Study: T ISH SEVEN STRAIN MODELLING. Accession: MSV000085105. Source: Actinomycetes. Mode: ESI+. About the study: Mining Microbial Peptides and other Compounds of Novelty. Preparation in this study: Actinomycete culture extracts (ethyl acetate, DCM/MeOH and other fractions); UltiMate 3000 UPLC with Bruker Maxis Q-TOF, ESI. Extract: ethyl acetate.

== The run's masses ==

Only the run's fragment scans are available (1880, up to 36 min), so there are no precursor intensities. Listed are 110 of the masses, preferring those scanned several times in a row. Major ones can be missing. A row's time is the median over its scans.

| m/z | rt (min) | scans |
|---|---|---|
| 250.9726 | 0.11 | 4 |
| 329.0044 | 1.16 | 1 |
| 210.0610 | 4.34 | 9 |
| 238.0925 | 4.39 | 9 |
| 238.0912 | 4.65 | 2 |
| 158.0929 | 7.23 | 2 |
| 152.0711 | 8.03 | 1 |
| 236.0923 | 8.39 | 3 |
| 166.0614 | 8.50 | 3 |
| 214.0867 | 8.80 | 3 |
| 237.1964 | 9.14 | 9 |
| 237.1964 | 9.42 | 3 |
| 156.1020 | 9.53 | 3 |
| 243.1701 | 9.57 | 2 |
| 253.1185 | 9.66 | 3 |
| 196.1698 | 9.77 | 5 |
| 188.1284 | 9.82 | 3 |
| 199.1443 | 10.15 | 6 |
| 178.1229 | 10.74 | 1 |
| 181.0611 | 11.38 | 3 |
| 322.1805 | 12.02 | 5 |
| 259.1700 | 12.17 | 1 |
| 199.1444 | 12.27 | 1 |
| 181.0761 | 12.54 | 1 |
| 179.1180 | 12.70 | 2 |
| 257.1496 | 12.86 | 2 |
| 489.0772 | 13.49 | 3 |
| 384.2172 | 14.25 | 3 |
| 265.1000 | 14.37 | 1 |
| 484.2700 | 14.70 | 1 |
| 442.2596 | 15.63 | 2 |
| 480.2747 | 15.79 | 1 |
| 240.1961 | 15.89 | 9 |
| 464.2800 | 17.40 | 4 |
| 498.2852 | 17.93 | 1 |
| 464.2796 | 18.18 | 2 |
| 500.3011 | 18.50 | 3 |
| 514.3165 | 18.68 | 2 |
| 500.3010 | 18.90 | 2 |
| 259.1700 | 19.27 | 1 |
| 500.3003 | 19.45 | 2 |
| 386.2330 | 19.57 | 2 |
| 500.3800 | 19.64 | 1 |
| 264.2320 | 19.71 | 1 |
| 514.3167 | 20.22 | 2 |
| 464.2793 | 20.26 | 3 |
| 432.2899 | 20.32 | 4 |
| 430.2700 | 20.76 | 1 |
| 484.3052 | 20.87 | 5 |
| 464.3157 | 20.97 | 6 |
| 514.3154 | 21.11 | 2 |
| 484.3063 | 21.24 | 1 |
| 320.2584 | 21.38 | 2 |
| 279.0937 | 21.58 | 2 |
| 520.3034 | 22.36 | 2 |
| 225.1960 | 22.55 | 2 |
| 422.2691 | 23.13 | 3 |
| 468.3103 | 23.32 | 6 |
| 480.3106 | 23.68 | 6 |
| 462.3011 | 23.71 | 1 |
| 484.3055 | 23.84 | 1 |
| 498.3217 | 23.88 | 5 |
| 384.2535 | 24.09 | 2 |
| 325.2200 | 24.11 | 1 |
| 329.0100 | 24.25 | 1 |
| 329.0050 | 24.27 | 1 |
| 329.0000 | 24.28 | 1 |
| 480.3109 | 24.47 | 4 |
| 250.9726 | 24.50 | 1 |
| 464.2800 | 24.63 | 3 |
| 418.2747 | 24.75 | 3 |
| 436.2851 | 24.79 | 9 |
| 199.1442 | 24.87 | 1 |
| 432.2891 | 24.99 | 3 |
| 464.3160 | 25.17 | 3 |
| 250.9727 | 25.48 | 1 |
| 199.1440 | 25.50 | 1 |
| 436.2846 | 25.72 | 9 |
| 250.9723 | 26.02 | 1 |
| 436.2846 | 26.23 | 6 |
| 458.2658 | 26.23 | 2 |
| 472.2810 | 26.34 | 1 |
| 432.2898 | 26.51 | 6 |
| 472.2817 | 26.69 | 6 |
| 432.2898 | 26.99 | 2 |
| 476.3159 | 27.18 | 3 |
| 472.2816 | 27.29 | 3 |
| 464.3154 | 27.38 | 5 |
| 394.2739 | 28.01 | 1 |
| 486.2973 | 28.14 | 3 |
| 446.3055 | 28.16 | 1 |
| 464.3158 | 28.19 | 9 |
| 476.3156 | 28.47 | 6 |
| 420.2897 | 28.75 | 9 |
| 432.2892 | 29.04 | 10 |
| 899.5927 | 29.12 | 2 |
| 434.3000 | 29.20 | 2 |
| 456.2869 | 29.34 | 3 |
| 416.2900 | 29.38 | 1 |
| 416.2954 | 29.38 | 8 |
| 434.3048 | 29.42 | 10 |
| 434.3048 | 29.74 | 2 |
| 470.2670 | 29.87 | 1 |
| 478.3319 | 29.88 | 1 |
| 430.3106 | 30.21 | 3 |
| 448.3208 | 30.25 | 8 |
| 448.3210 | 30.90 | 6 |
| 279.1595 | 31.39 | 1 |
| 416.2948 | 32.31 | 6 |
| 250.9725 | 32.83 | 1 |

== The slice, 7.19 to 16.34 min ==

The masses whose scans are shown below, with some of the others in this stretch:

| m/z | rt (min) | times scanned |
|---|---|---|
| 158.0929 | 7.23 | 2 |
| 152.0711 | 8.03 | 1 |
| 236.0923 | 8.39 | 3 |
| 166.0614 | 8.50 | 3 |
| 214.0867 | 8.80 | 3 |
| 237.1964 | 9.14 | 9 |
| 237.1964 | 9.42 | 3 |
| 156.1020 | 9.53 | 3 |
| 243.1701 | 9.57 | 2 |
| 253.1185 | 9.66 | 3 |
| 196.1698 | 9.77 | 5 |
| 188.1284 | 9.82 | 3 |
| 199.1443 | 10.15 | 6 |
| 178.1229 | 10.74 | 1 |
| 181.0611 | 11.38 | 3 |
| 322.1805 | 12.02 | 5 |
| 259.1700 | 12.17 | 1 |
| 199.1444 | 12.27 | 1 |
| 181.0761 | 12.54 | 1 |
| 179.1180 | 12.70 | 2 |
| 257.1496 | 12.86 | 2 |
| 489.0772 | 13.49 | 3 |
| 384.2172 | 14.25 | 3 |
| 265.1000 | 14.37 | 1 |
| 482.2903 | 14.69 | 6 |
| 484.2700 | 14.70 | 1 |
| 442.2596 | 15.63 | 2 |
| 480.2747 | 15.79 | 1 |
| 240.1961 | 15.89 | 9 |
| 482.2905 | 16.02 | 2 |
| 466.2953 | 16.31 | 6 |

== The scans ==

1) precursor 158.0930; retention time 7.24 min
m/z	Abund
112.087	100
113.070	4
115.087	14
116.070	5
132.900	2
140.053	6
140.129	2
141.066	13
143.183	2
Likely formula C6H11N3O2 ([M+H]+, ion C6H12N3O2+). Likely class: Carboxylic acids and derivatives.
Possible structures for C6H11N3O2 [M+H]+ (probability):
- 2-amino-5-(cyanoamino)pentanoic acid, N#CNCCCC(N)C(=O)O: 0.39
- NC1=NCCCC(C(=O)O)N1: 0.10
- something else: 0.51
Peak formulas, by exact mass:
- 112.087 = C5H10N3+ loss of CH2O2
- 115.087 = C5H11N2O+ loss of HNCO
- 116.070 = C5H10NO2+ loss of CH2N2
- 141.066 = C6H9N2O2+ loss of NH3

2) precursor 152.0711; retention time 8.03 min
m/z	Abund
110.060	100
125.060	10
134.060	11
Composition C8H10NO2+; not identified further.
Possible structures for C8H9NO2 [M+H]+ (probability):
- Acetaminophen, CC(=O)Nc1ccc(O)cc1: 0.32
- 2-Acetamidophenol, CC(=O)Nc1ccccc1O: 0.07
- 3-Acetamidophenol, CC(=O)Nc1cccc(O)c1: 0.04
- something else: 0.57
Peak formulas, by exact mass:
- 110.060 = C6H8NO+ loss of C2H2O
- 125.060 = C7H9O2+ loss of HCN
- 134.060 = C8H8NO+ loss of H2O

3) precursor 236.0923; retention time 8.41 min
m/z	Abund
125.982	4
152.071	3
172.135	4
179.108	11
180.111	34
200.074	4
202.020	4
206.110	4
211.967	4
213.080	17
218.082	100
Ion formula probably C12H14NO4+.
Peak formulas, by exact mass:
- 218.082 = C12H12NO3+ loss of H2O

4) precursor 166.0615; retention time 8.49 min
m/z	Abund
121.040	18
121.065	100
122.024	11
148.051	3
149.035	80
Likely formula C7H7N3O2 ([M+H]+, ion C7H8N3O2+).
Peak formulas, by exact mass:
- 121.040 = C6H5N2O+ loss of CH3NO
- 122.024 = C6H4NO2+ loss of CH4N2
- 149.035 = C7H5N2O2+ loss of NH3

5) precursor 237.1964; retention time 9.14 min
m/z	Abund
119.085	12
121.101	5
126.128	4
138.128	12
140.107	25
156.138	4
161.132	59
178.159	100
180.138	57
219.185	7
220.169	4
Ion formula probably C14H25N2O+.
Peak formulas, by exact mass:
- 119.085 = C9H11+
- 121.101 = C9H13+
- 138.128 = C9H16N+ loss of C5H9NO
- 140.107 = C8H14NO+ loss of C6H11N
- 161.132 = C12H17+ loss of C2H8N2O
- 178.159 = C12H20N+ loss of C2H5NO
- 180.138 = C11H18NO+ loss of C3H7N
- 219.185 = C14H23N2+ loss of H2O
- 220.169 = C14H22NO+ loss of NH3

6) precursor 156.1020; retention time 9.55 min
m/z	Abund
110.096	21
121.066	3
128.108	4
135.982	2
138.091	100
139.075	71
Likely formula C8H13NO2 ([M+H]+, ion C8H14NO2+).
Peak formulas, by exact mass:
- 110.096 = C7H12N+ loss of CH2O2
- 128.108 = C7H14NO+ loss of CO
- 138.091 = C8H12NO+ loss of H2O
- 139.075 = C8H11O2+ loss of NH3

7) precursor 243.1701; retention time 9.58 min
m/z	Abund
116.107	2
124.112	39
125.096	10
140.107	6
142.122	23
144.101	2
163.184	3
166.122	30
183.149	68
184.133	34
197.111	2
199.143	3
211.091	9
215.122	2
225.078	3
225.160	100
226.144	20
Likely formula C12H22N2O3 ([M+H]+, ion C12H23N2O3+). Likely class: Carboxylic acids and derivatives.
Peak formulas, by exact mass:
- 124.112 = C8H14N+
- 125.096 = C8H13O+
- 140.107 = C8H14NO+
- 142.122 = C8H16NO+
- 166.122 = C10H16NO+ loss of C2H7NO2
- 183.149 = C10H19N2O+ loss of C2H4O2
- 184.133 = C10H18NO2+ loss of C2H5NO
- 225.160 = C12H21N2O2+ loss of H2O
- 226.144 = C12H20NO3+ loss of NH3

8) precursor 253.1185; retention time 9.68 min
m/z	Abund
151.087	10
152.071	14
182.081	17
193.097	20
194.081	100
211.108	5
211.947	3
Likely formula C12H16N2O4 ([M+H]+, ion C12H17N2O4+). Likely class: Pyridines and derivatives.
Possible structures for C12H16N2O4 [M+H]+ (probability):
- CC(=O)NCc1c(COC(C)=O)cnc(C)c1O (in silico): 0.20
- CC(=O)NCc1c(CO)cnc(C)c1OC(C)=O: 0.03
- something else: 0.77
Peak formulas, by exact mass:
- 151.087 = C8H11N2O+
- 152.071 = C8H10NO2+
- 182.081 = C9H12NO3+ loss of C3H5NO
- 193.097 = C10H13N2O2+ loss of C2H4O2
- 194.081 = C10H12NO3+ loss of C2H5NO
- 211.108 = C10H15N2O3+ loss of C2H2O

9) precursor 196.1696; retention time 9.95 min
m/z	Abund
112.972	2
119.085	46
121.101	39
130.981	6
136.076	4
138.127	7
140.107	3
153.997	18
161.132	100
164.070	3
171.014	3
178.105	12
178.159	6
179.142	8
Composition C12H22NO+; not identified further.
Peak formulas, by exact mass:
- 119.085 = C9H11+
- 121.101 = C9H13+ loss of C3H9NO
- 138.127 = C9H16N+ loss of C3H6O
- 161.132 = C12H17+ loss of H2O + NH3
- 178.159 = C12H20N+ loss of H2O
- 179.142 = C12H19O+ loss of NH3

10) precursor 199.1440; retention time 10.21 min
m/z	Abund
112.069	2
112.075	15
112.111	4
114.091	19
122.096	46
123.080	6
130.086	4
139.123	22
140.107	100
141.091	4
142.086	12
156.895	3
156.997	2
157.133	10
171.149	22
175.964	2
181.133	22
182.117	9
Composition C10H19N2O2+; not identified further.
Peak formulas, by exact mass:
- 112.075 = C6H10NO+ loss of C4H9NO
- 114.091 = C6H12NO+ loss of C4H7NO
- 122.096 = C8H12N+ loss of C2H7NO2
- 123.080 = C8H11O+ loss of C2H8N2O
- 130.086 = C6H12NO2+ loss of C4H7N
- 139.123 = C8H15N2+ loss of C2H4O2
- 140.107 = C8H14NO+ loss of C2H5NO
- 141.091 = C8H13O2+ loss of C2H6N2
- 142.086 = C7H12NO2+ loss of C3H7N
- 157.133 = C8H17N2O+ loss of C2H2O
- 171.149 = C9H19N2O+ loss of CO
- 181.133 = C10H17N2O+ loss of H2O
- 182.117 = C10H16NO2+ loss of NH3

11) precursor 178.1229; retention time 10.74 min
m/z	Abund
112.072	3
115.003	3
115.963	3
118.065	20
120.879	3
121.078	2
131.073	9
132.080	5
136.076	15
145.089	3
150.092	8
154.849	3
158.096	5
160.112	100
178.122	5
Likely formula C11H15NO ([M+H]+, ion C11H16NO+).
Peak formulas, by exact mass:
- 118.065 = C8H8N+ loss of C3H8O
- 132.080 = C9H10N+ loss of C2H6O
- 136.076 = C8H10NO+ loss of C3H6
- 150.092 = C9H12NO+ loss of C2H4
- 160.112 = C11H14N+ loss of H2O
- 178.122 = precursor

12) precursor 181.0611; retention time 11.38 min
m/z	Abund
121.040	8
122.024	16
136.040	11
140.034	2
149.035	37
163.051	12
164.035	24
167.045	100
Likely formula C8H8N2O3 ([M+H]+, ion C8H9N2O3+). Likely class: Pyridines and derivatives.
Possible structures for C8H8N2O3 [M+H]+ (probability):
- methyl 6-carbamoylpyridine-2-carboxylate, COC(=O)c1cccc(C(N)=O)n1: 0.36
- something else: 0.64
Peak formulas, by exact mass:
- 121.040 = C6H5N2O+ loss of C2H4O2
- 122.024 = C6H4NO2+ loss of C2H5NO
- 136.040 = C7H6NO2+ loss of CH3NO
- 149.035 = C7H5N2O2+ loss of CH4O
- 163.051 = C8H7N2O2+ loss of H2O
- 164.035 = C8H6NO3+ loss of NH3
- 167.045 = C7H7N2O3+ loss of CH2

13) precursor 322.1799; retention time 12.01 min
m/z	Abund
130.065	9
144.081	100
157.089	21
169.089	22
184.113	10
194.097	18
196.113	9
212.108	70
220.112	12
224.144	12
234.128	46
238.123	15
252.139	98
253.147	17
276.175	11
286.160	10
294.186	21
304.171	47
Likely formula C21H23NO2 ([M+H]+, ion C21H24NO2+).
Peak formulas, by exact mass:
- 130.065 = C9H8N+
- 144.081 = C10H10N+
- 184.113 = C13H14N+
- 194.097 = C14H12N+
- 196.113 = C14H14N+
- 212.108 = C14H14NO+
- 220.112 = C16H14N+
- 224.144 = C16H18N+ loss of C5H6O2
- 234.128 = C17H16N+ loss of C4H8O2
- 238.123 = C16H16NO+ loss of C5H8O
- 252.139 = C17H18NO+ loss of C4H6O
- 276.175 = C20H22N+ loss of CH2O2
- 286.160 = C21H20N+ loss of 2 H2O
- 294.186 = C20H24NO+ loss of CO
- 304.171 = C21H22NO+ loss of H2O

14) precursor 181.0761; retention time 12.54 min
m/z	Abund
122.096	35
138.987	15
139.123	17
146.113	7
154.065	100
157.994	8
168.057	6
Likely formula C12H8N2 ([M+H]+, ion C12H9N2+).
Possible structures for C12H8N2 [M+H]+ (probability):
- 1,10-Phenanthroline, c1cnc2c(c1)ccc1cccnc12: 0.47
- something else: 0.53
Peak formulas, by exact mass:
- 154.065 = C11H8N+ loss of HCN

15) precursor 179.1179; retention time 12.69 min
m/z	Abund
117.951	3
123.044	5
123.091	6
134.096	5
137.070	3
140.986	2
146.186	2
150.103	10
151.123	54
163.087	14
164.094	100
Composition C10H15N2O+; not identified further.
Peak formulas, by exact mass:
- 123.091 = C7H11N2+ loss of C3H4O
- 134.096 = C9H12N+ loss of CH3NO
- 151.123 = C9H15N2+ loss of CO
- 163.087 = C9H11N2O+ loss of CH4

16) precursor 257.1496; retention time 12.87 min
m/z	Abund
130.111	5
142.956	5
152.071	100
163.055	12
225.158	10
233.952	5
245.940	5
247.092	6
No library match. Ranked ion formulas (unconfirmed): C12H21N2O4+, score 0.32.

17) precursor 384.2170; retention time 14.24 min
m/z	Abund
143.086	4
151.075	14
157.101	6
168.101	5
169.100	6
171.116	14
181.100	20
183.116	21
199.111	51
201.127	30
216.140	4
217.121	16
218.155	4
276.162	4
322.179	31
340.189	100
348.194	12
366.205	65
Composition C23H30NO4+; not identified further.
Peak formulas, by exact mass:
- 143.086 = C11H11+
- 151.075 = C9H11O2+
- 157.101 = C12H13+
- 168.101 = C9H14NO2+
- 169.100 = C13H13+
- 171.116 = C13H15+
- 181.100 = C14H13+
- 183.116 = C14H15+
- 199.111 = C14H15O+
- 201.127 = C14H17O+
- 217.121 = C14H17O2+
- 218.155 = C14H20NO+
- 322.179 = C21H24NO2+ loss of C2H6O2
- 340.189 = C21H26NO3+ loss of C2H4O
- 348.194 = C23H26NO2+ loss of 2 H2O
- 366.205 = C23H28NO3+ loss of H2O

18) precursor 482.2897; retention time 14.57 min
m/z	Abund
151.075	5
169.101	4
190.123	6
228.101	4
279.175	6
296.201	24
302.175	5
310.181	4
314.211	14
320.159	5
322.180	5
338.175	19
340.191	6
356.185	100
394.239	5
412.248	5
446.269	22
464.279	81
Composition C29H40NO5+; not identified further.
Peak formulas, by exact mass:
- 151.075 = C9H11O2+
- 169.101 = C13H13+
- 190.123 = C12H16NO+
- 228.101 = C14H14NO2+
- 279.175 = C20H23O+
- 296.201 = C20H26NO+
- 302.175 = C18H24NO3+
- 310.181 = C20H24NO2+
- 314.211 = C20H28NO2+
- 322.180 = C21H24NO2+
- 338.175 = C21H24NO3+
- 340.191 = C21H26NO3+
- 356.185 = C21H26NO4+
- 394.239 = C25H32NO3+ loss of C4H8O2
- 412.248 = C25H34NO4+ loss of C4H6O
- 446.269 = C29H36NO3+ loss of 2 H2O
- 464.279 = C29H38NO4+ loss of H2O

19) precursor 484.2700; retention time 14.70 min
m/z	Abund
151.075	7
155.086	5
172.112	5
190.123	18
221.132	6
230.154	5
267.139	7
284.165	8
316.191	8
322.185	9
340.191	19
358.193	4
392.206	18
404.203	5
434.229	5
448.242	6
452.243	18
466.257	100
Ion formula probably C28H38NO6+.
Peak formulas, by exact mass:
- 151.075 = C9H11O2+
- 155.086 = C12H11+
- 172.112 = C12H14N+
- 190.123 = C12H16NO+
- 221.132 = C17H17+
- 230.154 = C15H20NO+
- 267.139 = C18H19O2+
- 284.165 = C18H22NO2+
- 316.191 = C19H26NO3+
- 340.191 = C21H26NO3+
- 392.206 = C21H30NO6+ loss of C7H8
- 404.203 = C22H30NO6+ loss of C6H8
- 434.229 = C27H32NO4+
- 452.243 = C27H34NO5+ loss of CH4O
- 466.257 = C28H36NO5+ loss of H2O

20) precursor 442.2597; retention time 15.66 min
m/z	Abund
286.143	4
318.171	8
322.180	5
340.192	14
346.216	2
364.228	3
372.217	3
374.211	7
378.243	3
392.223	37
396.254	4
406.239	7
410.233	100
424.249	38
Likely formula C26H35NO5 ([M+H]+, ion C26H36NO5+).
Possible structures for C26H35NO5 [M+H]+ (probability):
- Pyristriatin B, COC1OC2c3c(cnc(C(=O)CO)c31)CC(O)C1C3=C(C(C)C)CCC3(C)CCC21C: 0.29
- something else: 0.71
Peak formulas, by exact mass:
- 286.143 = C17H20NO3+
- 318.171 = C18H24NO4+
- 322.180 = C21H24NO2+
- 340.192 = C21H26NO3+
- 374.211 = C25H28NO2+
- 392.223 = C25H30NO3+
- 406.239 = C26H32NO3+ loss of 2 H2O
- 410.233 = C25H32NO4+ loss of CH4O
- 424.249 = C26H34NO4+ loss of H2O

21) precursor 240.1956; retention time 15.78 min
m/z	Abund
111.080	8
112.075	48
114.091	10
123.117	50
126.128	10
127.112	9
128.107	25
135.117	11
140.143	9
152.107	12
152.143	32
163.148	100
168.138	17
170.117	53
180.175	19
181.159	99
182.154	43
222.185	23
Composition C14H26NO2+; not identified further.
Peak formulas, by exact mass:
- 111.080 = C7H11O+
- 112.075 = C6H10NO+
- 114.091 = C6H12NO+
- 123.117 = C9H15+
- 126.128 = C8H16N+
- 127.112 = C8H15O+
- 128.107 = C7H14NO+
- 135.117 = C10H15+
- 140.143 = C9H18N+
- 152.107 = C9H14NO+ loss of C5H12O
- 152.143 = C10H18N+ loss of C4H8O2
- 163.148 = C12H19+ loss of C2H7NO2
- 168.138 = C10H18NO+ loss of C4H8O
- 170.117 = C9H16NO2+ loss of C5H10
- 180.175 = C12H22N+ loss of C2H4O2
- 181.159 = C12H21O+ loss of C2H5NO
- 182.154 = C11H20NO+ loss of C3H6O
- 222.185 = C14H24NO+ loss of H2O

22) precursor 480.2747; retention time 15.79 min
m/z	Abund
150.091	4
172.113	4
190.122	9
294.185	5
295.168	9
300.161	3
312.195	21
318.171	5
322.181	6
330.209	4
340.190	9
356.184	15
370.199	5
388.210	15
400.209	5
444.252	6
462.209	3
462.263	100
Likely formula C29H37NO5 ([M+H]+, ion C29H38NO5+).
Peak formulas, by exact mass:
- 150.091 = C9H12NO+
- 172.113 = C12H14N+
- 190.122 = C12H16NO+
- 294.185 = C20H24NO+
- 295.168 = C20H23O2+
- 312.195 = C20H26NO2+
- 318.171 = C18H24NO4+
- 322.181 = C21H24NO2+
- 340.190 = C21H26NO3+
- 356.184 = C21H26NO4+
- 370.199 = C22H28NO4+
- 388.210 = C22H30NO5+ loss of C7H8
- 400.209 = C23H30NO5+ loss of C6H8
- 444.252 = C29H34NO3+ loss of 2 H2O
- 462.263 = C29H36NO4+ loss of H2O

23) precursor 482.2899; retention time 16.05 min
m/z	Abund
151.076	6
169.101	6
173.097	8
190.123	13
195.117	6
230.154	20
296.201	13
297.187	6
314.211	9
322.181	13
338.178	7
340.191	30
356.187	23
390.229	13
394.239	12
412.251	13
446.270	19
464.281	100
Composition C29H40NO5+; not identified further.
Peak formulas, by exact mass:
- 151.076 = C9H11O2+
- 169.101 = C13H13+
- 173.097 = C12H13O+
- 190.123 = C12H16NO+
- 195.117 = C15H15+
- 230.154 = C15H20NO+
- 296.201 = C20H26NO+
- 297.187 = C20H25O2+
- 314.211 = C20H28NO2+
- 322.181 = C21H24NO2+
- 340.191 = C21H26NO3+
- 356.187 = C21H26NO4+
- 390.229 = C22H32NO5+ loss of C7H8
- 394.239 = C25H32NO3+ loss of C4H8O2
- 446.270 = C29H36NO3+ loss of 2 H2O
- 464.281 = C29H38NO4+ loss of H2O

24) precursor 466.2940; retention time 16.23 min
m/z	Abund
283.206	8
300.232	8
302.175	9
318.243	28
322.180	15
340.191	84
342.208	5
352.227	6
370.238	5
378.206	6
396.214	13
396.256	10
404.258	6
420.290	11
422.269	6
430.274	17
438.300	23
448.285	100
Composition C29H40NO4+; not identified further.
Peak formulas, by exact mass:
- 283.206 = C20H27O+
- 300.232 = C20H30NO+
- 302.175 = C18H24NO3+
- 318.243 = C20H32NO2+
- 322.180 = C21H24NO2+
- 340.191 = C21H26NO3+
- 342.208 = C21H28NO3+
- 352.227 = C23H30NO2+
- 370.238 = C23H32NO3+ loss of C6H8O
- 378.206 = C24H28NO3+ loss of C5H12O
- 396.214 = C24H30NO4+ loss of C5H10
- 404.258 = C27H34NO2+ loss of C2H6O2
- 420.290 = C28H38NO2+ loss of CH2O2
- 422.269 = C27H36NO3+ loss of C2H4O
- 430.274 = C29H36NO2+ loss of 2 H2O
- 438.300 = C28H40NO3+ loss of CO
- 448.285 = C29H38NO3+ loss of H2O

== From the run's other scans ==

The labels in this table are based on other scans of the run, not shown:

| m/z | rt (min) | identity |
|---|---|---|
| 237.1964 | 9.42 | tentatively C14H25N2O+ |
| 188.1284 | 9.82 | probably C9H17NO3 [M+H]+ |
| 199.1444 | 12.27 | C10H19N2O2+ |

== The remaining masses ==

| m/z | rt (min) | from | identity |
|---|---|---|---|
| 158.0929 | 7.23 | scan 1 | probably C6H11N3O2 [M+H]+ |
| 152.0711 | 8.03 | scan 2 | C8H10NO2+ |
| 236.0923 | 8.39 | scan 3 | tentatively C12H14NO4+ |
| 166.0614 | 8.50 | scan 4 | probably C7H7N3O2 [M+H]+ |
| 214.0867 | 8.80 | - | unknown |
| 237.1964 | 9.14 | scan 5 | tentatively C14H25N2O+ |
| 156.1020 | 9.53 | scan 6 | probably C8H13NO2 [M+H]+ |
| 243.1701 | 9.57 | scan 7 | probably C12H22N2O3 [M+H]+ |
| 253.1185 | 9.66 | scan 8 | probably C12H16N2O4 [M+H]+ |
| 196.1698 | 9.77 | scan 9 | C12H22NO+ |
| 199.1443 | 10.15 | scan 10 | C10H19N2O2+ |
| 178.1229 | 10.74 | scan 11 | probably C11H15NO [M+H]+ |
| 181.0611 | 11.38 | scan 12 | probably C8H8N2O3 [M+H]+ |
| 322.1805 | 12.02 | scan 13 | probably C21H23NO2 [M+H]+ |
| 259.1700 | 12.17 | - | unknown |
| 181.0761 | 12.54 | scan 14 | probably C12H8N2 [M+H]+ |
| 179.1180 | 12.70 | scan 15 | C10H15N2O+ |
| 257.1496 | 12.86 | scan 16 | unknown |
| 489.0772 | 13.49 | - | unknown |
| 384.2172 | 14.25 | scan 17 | C23H30NO4+ |
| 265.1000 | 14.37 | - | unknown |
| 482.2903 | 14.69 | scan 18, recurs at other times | C29H40NO5+ (perhaps background, or a peak's tail) |
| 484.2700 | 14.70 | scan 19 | tentatively C28H38NO6+ |
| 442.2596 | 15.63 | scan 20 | probably C26H35NO5 [M+H]+ |
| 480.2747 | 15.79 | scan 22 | probably C29H37NO5 [M+H]+ |
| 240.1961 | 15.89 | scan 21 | C14H26NO2+ |
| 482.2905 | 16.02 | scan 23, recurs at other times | C29H40NO5+ (perhaps background, or a peak's tail) |
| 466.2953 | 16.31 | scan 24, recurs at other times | C29H40NO4+ (perhaps background, or a peak's tail) |